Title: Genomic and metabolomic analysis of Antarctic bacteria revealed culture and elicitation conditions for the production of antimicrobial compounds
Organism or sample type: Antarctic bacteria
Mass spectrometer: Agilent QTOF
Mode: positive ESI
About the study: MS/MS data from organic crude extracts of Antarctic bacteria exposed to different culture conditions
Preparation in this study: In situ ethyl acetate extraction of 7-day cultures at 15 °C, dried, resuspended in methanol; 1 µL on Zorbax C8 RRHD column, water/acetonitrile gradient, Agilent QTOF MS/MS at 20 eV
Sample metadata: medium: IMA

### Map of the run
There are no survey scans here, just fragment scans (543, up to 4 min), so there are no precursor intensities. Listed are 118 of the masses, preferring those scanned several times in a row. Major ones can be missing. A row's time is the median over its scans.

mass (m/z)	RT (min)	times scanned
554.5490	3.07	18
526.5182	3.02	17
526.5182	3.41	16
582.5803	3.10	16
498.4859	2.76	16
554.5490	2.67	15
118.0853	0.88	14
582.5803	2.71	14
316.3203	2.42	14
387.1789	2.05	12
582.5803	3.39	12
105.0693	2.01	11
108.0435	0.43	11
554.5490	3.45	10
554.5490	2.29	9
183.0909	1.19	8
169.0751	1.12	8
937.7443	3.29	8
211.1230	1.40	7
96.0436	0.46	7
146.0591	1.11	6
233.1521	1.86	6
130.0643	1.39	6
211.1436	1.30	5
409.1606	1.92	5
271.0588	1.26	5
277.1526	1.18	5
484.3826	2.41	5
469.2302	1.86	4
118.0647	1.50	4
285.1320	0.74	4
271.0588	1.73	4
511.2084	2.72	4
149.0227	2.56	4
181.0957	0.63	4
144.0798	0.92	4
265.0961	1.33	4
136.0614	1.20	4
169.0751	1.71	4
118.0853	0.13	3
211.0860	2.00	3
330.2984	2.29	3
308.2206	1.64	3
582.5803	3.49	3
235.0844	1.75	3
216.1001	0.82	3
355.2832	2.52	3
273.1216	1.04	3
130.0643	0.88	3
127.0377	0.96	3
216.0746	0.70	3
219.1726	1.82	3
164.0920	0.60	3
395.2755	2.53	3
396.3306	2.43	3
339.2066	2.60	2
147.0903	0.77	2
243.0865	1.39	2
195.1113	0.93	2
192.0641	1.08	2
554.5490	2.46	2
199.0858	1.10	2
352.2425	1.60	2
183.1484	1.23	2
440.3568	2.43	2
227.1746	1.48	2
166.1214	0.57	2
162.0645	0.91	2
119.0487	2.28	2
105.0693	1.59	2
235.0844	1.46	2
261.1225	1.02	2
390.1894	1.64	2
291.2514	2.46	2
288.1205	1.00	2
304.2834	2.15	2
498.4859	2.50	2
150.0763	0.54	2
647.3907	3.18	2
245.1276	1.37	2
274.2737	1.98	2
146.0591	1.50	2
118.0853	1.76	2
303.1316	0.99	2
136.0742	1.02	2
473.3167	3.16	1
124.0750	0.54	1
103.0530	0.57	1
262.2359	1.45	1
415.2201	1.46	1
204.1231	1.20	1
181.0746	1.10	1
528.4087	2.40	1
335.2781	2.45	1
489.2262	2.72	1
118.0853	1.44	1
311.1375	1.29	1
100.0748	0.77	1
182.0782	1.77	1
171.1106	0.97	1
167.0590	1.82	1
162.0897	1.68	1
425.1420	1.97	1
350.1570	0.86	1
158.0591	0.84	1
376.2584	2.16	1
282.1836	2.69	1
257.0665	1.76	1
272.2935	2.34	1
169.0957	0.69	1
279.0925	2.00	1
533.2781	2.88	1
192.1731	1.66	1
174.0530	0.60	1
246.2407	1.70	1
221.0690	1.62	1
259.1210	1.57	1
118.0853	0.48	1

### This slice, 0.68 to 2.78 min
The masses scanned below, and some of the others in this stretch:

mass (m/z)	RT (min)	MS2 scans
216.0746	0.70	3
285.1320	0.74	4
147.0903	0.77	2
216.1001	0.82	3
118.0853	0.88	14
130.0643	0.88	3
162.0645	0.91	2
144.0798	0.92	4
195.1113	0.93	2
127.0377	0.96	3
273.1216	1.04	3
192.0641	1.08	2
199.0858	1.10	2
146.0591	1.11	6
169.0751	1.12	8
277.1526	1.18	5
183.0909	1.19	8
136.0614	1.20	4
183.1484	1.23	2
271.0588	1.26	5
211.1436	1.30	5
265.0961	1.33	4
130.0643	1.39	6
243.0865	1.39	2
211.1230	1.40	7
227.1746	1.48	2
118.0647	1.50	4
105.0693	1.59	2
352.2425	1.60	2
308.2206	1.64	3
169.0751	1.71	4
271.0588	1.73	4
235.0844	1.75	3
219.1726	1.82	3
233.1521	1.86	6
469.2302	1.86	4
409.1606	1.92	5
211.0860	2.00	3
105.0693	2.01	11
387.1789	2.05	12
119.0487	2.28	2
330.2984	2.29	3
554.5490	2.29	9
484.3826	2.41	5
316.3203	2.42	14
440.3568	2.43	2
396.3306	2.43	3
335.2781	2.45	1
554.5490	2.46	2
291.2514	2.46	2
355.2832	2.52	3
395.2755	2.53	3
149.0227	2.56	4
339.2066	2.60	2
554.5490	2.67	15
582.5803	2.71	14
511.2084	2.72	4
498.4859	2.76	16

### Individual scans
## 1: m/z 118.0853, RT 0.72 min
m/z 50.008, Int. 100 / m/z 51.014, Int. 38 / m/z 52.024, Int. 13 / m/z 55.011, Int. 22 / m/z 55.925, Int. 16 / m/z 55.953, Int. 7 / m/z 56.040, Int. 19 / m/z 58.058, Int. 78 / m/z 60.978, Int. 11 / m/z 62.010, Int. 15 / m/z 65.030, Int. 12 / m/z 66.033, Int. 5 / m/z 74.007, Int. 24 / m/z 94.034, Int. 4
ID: Composition C5H12NO2+; not identified further. A better scan would help confirm this. Some main peaks are unassigned, so the spectrum may be mixed.

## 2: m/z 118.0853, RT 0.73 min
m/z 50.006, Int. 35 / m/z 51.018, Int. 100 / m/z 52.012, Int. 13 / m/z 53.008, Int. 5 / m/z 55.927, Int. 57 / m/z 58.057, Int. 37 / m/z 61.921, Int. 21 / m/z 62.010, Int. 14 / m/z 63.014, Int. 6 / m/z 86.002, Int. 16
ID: Composition C5H12NO2+; not identified further. A better scan would help confirm this. Some main peaks are unassigned, so the spectrum may be mixed.

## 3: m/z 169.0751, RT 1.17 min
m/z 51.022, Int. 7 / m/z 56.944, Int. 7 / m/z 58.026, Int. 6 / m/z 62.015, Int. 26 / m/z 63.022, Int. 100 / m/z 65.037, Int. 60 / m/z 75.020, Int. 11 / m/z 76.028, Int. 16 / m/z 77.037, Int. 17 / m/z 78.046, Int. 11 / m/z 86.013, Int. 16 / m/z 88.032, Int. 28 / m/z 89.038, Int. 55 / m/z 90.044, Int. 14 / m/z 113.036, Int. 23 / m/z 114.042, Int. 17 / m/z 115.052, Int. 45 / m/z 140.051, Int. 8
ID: [M+H]+ of C11H8N2; best candidate, uncertain: Norharman, c1ccc2c(c1)[nH]c1cnccc12.
Fragment ions:
- 51.022 C4H3+
- 63.022 C5H3+
- 65.037 C5H5+
- 77.037 C6H5+ (loss of C5H4N2)
- 89.038 C7H5+ (loss of C4H4N2)
Possible structures for C11H8N2 [M+H]+ (probability):
- Norharman, c1ccc2c(c1)[nH]c1cnccc12 52%
- C1=Cc2c[nH]c3cccc(c23)C=N1 4%
- something else 44%

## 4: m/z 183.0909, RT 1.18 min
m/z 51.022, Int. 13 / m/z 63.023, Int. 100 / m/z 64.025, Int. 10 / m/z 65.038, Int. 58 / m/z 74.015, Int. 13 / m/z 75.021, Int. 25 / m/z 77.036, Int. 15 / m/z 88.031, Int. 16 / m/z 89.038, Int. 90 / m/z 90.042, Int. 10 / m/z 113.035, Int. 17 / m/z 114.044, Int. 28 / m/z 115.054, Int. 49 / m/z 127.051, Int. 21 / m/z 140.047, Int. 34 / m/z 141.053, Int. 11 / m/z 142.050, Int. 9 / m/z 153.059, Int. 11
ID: [M+H]+ of C12H10N2; best candidate, uncertain: Harman, Cc1nccc2c1[nH]c1ccccc12.
Fragment ions:
- 51.022 C4H3+
- 63.023 C5H3+
- 65.038 C5H5+
- 89.038 C7H5+ (loss of C5H6N2)
- 115.054 C9H7+ (loss of C3H4N2)
Possible structures for C12H10N2 [M+H]+ (probability):
- Harman, Cc1nccc2c1[nH]c1ccccc12 53%
- Marinoquinoline A, Cc1nc2ccccc2c2cc[nH]c12 3%
- something else 44%

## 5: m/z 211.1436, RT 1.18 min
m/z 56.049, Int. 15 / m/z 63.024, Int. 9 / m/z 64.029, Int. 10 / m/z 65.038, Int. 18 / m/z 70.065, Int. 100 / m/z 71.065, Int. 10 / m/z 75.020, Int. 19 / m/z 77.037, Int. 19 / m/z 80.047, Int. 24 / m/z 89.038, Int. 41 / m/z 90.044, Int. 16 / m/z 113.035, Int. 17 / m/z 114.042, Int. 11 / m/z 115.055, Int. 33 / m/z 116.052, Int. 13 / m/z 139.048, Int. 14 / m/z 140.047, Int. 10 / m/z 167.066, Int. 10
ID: C11H19N2O2+; most likely C11H18N2O2 as [M+H]+. No structure assigned.
Fragment ions:
- 56.049 C3H6N+
- 63.024 C5H3+
- 65.038 C5H5+
- 70.065 C4H8N+
- 77.037 C6H5+
- 89.038 C7H5+
- 113.035 C4H5N2O2+ (loss of C7H14)
- 115.055 C9H7+
- 139.048 C6H7N2O2+ (loss of C5H12)

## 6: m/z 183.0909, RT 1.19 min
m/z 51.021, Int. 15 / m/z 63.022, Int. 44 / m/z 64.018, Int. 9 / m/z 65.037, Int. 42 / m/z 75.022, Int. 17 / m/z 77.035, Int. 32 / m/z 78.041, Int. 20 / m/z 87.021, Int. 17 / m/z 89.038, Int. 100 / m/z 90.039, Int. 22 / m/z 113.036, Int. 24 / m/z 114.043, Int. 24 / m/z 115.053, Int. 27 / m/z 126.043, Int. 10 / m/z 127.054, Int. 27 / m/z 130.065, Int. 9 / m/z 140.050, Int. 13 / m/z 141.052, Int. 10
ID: [M+H]+ of C12H10N2; best candidate, uncertain: Harman, Cc1nccc2c1[nH]c1ccccc12.
Fragment ions:
- 51.021 C4H3+
- 63.022 C5H3+
- 64.018 C4H2N+
- 65.037 C5H5+
- 89.038 C7H5+ (loss of C5H6N2)
- 115.053 C9H7+ (loss of C3H4N2)
- 127.054 C10H7+ (loss of C2H4N2)
- 130.065 C9H8N+ (loss of C3H3N)
- 140.050 C10H6N+ (loss of C2H5N)
Possible structures for C12H10N2 [M+H]+ (probability):
- Harman, Cc1nccc2c1[nH]c1ccccc12 52%
- Marinoquinoline A, Cc1nc2ccccc2c2cc[nH]c12 3%
- something else 45%

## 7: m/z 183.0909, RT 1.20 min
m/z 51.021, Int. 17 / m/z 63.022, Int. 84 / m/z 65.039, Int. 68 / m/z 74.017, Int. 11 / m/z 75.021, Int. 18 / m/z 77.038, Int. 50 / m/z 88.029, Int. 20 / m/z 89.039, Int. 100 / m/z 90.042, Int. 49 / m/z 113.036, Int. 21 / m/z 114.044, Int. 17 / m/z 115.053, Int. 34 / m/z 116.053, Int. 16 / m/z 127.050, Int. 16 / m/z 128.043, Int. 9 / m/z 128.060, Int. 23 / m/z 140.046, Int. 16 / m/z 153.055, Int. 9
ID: [M+H]+ of C12H10N2; best candidate, uncertain: Harman, Cc1nccc2c1[nH]c1ccccc12.
Fragment ions:
- 51.021 C4H3+
- 63.022 C5H3+
- 65.039 C5H5+
- 77.038 C6H5+
- 89.039 C7H5+ (loss of C5H6N2)
- 115.053 C9H7+ (loss of C3H4N2)
Possible structures for C12H10N2 [M+H]+ (probability):
- Harman, Cc1nccc2c1[nH]c1ccccc12 53%
- Marinoquinoline A, Cc1nc2ccccc2c2cc[nH]c12 3%
- something else 44%

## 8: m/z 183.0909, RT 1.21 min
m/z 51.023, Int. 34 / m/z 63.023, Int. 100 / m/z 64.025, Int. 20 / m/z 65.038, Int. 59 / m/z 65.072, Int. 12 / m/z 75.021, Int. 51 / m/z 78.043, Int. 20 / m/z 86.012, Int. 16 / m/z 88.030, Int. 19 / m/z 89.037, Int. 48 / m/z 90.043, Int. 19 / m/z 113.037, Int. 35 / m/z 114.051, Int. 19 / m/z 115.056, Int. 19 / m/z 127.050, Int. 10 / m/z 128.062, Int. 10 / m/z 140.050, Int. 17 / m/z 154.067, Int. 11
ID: [M+H]+ of C12H10N2; best candidate, uncertain: Harman, Cc1nccc2c1[nH]c1ccccc12.
Fragment ions:
- 51.023 C4H3+
- 63.023 C5H3+
- 65.038 C5H5+
- 89.037 C7H5+ (loss of C5H6N2)
- 113.037 C9H5+ (loss of C3H6N2)
- 140.050 C10H6N+ (loss of C2H5N)
Possible structures for C12H10N2 [M+H]+ (probability):
- Harman, Cc1nccc2c1[nH]c1ccccc12 52%
- Marinoquinoline A, Cc1nc2ccccc2c2cc[nH]c12 3%
- something else 45%

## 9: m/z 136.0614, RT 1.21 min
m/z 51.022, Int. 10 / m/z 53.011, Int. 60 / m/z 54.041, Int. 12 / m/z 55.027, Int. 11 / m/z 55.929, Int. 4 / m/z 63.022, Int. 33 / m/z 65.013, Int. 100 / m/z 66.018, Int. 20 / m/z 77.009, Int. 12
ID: Composition C5H6N5+; not identified further. A better scan would help confirm this.

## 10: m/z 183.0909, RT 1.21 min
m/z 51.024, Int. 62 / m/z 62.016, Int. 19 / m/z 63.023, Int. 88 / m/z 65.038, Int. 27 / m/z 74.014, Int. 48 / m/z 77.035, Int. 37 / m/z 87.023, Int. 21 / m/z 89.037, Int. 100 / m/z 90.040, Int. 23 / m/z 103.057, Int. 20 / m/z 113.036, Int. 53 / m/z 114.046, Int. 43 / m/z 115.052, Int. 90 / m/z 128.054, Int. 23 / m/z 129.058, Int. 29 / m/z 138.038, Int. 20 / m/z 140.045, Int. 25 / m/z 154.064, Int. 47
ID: [M+H]+ of C12H10N2; best candidate, uncertain: Harman, Cc1nccc2c1[nH]c1ccccc12.
Fragment ions:
- 51.024 C4H3+
- 63.023 C5H3+
- 65.038 C5H5+
- 89.037 C7H5+ (loss of C5H6N2)
- 154.064 C11H8N+ (loss of CH3N)
Possible structures for C12H10N2 [M+H]+ (probability):
- Harman, Cc1nccc2c1[nH]c1ccccc12 52%
- Marinoquinoline A, Cc1nc2ccccc2c2cc[nH]c12 3%
- something else 45%

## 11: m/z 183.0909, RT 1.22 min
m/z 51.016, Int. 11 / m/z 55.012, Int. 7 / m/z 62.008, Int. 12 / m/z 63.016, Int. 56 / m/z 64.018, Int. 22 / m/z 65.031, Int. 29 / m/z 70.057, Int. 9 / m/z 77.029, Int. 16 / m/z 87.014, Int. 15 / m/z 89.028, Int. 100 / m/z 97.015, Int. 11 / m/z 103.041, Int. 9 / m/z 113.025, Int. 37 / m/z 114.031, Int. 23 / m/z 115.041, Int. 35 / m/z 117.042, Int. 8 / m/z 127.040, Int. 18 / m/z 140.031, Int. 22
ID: Tentative composition C12H11N2+. A better scan would help confirm this. Some main peaks are unassigned, so the spectrum may be mixed.

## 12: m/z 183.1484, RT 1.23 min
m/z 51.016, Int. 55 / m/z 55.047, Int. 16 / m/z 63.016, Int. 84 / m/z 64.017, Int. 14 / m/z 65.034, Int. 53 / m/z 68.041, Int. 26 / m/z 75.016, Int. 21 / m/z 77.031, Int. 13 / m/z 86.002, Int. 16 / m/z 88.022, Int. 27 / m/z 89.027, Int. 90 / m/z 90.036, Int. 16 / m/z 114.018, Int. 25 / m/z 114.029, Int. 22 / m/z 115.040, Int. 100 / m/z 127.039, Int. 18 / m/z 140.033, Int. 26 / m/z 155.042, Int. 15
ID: Tentative composition C10H19N2O+. A better scan would help confirm this. Some main peaks are unassigned, so the spectrum may be mixed.

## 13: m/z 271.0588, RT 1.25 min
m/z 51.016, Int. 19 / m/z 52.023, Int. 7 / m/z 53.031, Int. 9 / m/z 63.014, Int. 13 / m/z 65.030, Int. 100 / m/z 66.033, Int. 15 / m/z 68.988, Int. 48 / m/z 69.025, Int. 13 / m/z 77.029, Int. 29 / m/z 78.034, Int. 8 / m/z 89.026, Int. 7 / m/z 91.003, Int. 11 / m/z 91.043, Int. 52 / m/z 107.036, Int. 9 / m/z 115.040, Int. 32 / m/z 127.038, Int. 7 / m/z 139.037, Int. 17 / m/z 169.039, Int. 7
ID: Tentative composition C15H11O5+. A better scan would help confirm this. Some main peaks are unassigned, so the spectrum may be mixed.

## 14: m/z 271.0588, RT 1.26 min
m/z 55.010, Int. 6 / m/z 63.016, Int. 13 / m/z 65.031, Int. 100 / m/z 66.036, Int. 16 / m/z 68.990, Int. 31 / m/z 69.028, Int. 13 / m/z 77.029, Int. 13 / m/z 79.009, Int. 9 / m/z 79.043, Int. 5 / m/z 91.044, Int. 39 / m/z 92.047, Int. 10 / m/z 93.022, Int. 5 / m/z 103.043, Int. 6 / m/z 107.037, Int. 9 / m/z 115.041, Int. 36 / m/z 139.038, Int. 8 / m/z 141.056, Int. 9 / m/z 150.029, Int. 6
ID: Tentative composition C15H11O5+. A better scan would help confirm this. Some main peaks are unassigned, so the spectrum may be mixed.

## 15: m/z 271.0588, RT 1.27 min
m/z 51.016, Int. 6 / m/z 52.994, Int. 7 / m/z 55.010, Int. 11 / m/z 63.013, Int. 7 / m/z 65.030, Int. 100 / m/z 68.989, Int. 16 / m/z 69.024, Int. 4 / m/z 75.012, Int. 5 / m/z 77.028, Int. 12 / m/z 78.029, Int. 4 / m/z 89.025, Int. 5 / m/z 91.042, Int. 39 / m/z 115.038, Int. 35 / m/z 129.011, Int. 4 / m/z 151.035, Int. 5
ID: Tentative composition C15H11O5+. A better scan would help confirm this. Some main peaks are unassigned, so the spectrum may be mixed.

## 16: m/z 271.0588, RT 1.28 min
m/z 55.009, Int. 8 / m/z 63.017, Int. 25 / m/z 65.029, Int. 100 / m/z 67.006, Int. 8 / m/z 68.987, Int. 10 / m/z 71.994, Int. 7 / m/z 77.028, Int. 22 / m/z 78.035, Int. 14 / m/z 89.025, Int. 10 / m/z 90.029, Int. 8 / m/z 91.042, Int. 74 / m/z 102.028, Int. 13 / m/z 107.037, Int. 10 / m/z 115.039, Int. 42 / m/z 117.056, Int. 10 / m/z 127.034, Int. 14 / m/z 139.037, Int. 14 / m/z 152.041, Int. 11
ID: Tentative composition C15H11O5+. A better scan would help confirm this. Some main peaks are unassigned, so the spectrum may be mixed.

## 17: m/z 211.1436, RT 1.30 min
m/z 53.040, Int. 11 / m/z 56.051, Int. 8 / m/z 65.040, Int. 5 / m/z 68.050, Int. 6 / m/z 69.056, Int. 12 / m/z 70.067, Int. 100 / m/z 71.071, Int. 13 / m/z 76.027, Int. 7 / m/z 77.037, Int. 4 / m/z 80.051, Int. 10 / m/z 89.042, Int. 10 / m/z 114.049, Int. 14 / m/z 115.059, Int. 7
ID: C11H19N2O2+; most likely C11H18N2O2 as [M+H]+. No structure assigned. Some main peaks are unassigned, so the spectrum may be mixed.

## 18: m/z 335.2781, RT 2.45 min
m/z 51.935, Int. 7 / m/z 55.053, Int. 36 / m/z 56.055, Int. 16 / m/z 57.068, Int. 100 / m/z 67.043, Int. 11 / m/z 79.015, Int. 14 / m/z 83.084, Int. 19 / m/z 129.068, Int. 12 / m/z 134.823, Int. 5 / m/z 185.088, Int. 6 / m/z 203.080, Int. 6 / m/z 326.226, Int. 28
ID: C18H39O5+; most likely C18H38O5 as [M+H]+. No structure assigned. Class: Organooxygen compounds. A better scan would help confirm this.
Fragment ions:
- 55.053 C4H7+
- 57.068 C4H9+
Possible structures for C18H38O5 [M+H]+ (probability):
- 2-[2-[2-(2-decoxyethoxy)ethoxy]ethoxy]ethanol, CCCCCCCCCCOCCOCCOCCOCCO 42%
- 2-[2-[2-[2-(3-methylnonoxy)ethoxy]ethoxy]ethoxy]ethanol, CCCCCCC(C)CCOCCOCCOCCOCCO 5%
- something else 53%

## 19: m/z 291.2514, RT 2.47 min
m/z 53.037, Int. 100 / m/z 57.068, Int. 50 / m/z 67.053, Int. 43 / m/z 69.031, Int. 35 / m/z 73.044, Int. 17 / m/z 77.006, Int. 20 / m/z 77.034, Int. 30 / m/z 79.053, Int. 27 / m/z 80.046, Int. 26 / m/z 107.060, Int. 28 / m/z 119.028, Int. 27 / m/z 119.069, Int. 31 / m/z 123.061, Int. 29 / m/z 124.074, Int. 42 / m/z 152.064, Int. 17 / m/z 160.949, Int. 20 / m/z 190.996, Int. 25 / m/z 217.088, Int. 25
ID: Tentative composition C16H35O4+. A better scan would help confirm this. Some main peaks are unassigned, so the spectrum may be mixed.

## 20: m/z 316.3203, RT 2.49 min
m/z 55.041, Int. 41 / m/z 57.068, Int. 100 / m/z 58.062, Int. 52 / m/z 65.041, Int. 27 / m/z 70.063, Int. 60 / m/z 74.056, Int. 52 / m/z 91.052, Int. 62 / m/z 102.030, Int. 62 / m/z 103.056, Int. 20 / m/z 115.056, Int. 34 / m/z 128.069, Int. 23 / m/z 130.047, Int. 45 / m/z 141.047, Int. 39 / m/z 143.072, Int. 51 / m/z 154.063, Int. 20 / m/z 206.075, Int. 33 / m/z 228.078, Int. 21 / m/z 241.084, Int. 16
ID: Composition C19H42NO2+; not identified further. A better scan would help confirm this. Some main peaks are unassigned, so the spectrum may be mixed.

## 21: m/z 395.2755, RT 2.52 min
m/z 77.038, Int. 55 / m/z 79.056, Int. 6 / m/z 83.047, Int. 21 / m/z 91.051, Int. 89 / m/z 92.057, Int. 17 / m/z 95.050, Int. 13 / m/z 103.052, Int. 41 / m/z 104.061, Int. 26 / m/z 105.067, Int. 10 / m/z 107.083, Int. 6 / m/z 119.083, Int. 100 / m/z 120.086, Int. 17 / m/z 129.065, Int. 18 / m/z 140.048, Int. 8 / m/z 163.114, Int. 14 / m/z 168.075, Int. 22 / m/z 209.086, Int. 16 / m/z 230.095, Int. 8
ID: Tentative composition C23H39O5+. A better scan would help confirm this. Some main peaks are unassigned, so the spectrum may be mixed.

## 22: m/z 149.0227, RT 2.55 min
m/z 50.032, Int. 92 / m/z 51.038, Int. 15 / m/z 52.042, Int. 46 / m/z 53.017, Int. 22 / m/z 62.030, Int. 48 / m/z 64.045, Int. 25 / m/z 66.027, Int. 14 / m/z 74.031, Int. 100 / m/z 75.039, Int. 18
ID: Tentative composition C8H5O3+. A better scan would help confirm this. Some main peaks are unassigned, so the spectrum may be mixed.

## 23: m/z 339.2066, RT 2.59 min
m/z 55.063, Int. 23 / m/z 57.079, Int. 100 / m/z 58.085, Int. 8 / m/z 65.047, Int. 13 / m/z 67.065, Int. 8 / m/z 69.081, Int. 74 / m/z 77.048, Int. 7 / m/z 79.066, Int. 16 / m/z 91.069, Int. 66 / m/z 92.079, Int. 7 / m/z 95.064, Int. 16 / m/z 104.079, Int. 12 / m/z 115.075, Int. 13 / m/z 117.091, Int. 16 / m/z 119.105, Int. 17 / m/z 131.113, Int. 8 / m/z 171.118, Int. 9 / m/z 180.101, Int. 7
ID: Tentative composition C21H27N2O2+. A better scan would help confirm this. Some main peaks are unassigned, so the spectrum may be mixed.

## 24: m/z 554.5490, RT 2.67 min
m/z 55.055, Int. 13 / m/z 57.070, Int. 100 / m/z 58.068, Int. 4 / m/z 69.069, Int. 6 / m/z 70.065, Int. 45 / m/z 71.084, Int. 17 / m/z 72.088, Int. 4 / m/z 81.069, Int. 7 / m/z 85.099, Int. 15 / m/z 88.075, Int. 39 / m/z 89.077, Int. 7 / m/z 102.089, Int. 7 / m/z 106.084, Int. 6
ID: Tentative composition C35H72NO3+.
Fragment ions:
- 55.055 C4H7+
- 57.070 C4H9+
- 69.069 C5H9+
- 71.084 C5H11+
- 81.069 C6H9+
- 85.099 C6H13+

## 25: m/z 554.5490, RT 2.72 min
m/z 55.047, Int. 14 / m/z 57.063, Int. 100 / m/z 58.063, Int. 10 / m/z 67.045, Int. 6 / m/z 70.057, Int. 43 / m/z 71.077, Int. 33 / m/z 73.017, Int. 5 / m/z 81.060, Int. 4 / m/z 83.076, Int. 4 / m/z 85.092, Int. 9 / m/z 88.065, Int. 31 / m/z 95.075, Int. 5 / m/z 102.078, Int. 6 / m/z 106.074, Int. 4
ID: Tentative composition C35H72NO3+. A better scan would help confirm this. Some main peaks are unassigned, so the spectrum may be mixed.

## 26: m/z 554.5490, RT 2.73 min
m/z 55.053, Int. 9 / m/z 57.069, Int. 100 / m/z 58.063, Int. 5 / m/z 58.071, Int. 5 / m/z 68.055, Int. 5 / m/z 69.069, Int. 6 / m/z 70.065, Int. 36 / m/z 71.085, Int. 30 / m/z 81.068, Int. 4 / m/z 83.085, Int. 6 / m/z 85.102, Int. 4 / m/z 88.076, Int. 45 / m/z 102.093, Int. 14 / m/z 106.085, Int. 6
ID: Tentative composition C35H72NO3+.
Fragment ions:
- 55.053 C4H7+
- 57.069 C4H9+
- 69.069 C5H9+
- 71.085 C5H11+
- 81.068 C6H9+
- 83.085 C6H11+
- 85.102 C6H13+

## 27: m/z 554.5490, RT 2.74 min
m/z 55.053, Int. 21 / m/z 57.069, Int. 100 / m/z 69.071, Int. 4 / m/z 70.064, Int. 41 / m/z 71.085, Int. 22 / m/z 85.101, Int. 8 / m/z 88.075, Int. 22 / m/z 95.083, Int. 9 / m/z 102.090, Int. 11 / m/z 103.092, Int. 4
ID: Tentative composition C35H72NO3+.
Fragment ions:
- 55.053 C4H7+
- 57.069 C4H9+
- 69.071 C5H9+
- 71.085 C5H11+
- 85.101 C6H13+

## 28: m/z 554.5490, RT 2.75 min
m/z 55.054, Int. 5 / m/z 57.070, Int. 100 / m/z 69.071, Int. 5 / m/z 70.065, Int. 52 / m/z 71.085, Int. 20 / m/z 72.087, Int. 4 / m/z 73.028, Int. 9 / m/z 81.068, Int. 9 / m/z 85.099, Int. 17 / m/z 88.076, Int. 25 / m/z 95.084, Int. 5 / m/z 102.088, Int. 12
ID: Tentative composition C35H72NO3+.
Fragment ions:
- 55.054 C4H7+
- 57.070 C4H9+
- 69.071 C5H9+
- 71.085 C5H11+
- 73.028 C3H5O2+
- 81.068 C6H9+

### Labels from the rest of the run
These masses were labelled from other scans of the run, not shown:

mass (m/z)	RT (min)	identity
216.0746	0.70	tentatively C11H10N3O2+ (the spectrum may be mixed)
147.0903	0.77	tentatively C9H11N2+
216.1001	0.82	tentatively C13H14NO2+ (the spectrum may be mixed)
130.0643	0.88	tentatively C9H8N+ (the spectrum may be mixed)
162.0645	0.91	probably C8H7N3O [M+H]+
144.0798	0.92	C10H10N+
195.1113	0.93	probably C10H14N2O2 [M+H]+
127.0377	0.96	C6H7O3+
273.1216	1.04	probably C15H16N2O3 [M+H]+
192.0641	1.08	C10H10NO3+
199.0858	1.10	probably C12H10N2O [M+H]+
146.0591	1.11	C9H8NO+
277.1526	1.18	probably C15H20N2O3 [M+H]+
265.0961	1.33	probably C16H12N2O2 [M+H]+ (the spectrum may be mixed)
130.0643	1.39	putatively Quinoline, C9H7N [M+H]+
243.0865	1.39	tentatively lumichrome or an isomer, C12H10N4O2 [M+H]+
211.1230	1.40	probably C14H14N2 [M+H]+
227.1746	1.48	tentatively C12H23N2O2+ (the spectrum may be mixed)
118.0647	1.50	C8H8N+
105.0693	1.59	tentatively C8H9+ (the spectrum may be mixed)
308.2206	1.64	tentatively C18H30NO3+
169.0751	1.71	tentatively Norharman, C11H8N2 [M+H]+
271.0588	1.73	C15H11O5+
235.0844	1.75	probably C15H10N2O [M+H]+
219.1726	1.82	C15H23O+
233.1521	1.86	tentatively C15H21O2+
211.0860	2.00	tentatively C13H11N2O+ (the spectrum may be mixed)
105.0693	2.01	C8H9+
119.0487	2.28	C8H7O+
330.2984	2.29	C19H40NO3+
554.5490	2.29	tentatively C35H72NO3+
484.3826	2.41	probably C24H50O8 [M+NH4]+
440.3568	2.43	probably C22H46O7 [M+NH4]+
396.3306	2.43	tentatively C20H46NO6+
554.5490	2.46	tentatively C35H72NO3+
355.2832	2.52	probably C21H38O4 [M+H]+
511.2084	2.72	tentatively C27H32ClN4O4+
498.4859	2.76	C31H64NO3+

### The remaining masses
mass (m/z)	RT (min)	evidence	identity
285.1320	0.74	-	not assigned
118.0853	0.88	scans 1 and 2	probably C5H12NO2+ (the spectrum may be mixed)
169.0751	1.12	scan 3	tentatively Norharman, C11H8N2 [M+H]+
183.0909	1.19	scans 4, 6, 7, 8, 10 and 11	tentatively Harman, C12H10N2 [M+H]+
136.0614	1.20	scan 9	probably C5H6N5+
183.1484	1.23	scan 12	tentatively C10H19N2O+ (the spectrum may be mixed)
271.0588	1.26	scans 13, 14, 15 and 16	tentatively C15H11O5+ (the spectrum may be mixed)
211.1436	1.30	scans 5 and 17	probably C11H18N2O2 [M+H]+
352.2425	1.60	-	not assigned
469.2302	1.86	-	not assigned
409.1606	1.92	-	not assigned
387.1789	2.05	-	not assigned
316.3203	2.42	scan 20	probably C19H42NO2+ (the spectrum may be mixed)
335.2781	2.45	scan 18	probably C18H38O5 [M+H]+
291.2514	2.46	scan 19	tentatively C16H35O4+ (the spectrum may be mixed)
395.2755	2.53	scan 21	tentatively C23H39O5+ (the spectrum may be mixed)
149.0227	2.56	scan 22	tentatively C8H5O3+ (the spectrum may be mixed)
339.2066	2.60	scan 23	tentatively C21H27N2O2+ (the spectrum may be mixed)
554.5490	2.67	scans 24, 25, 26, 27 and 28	tentatively C35H72NO3+
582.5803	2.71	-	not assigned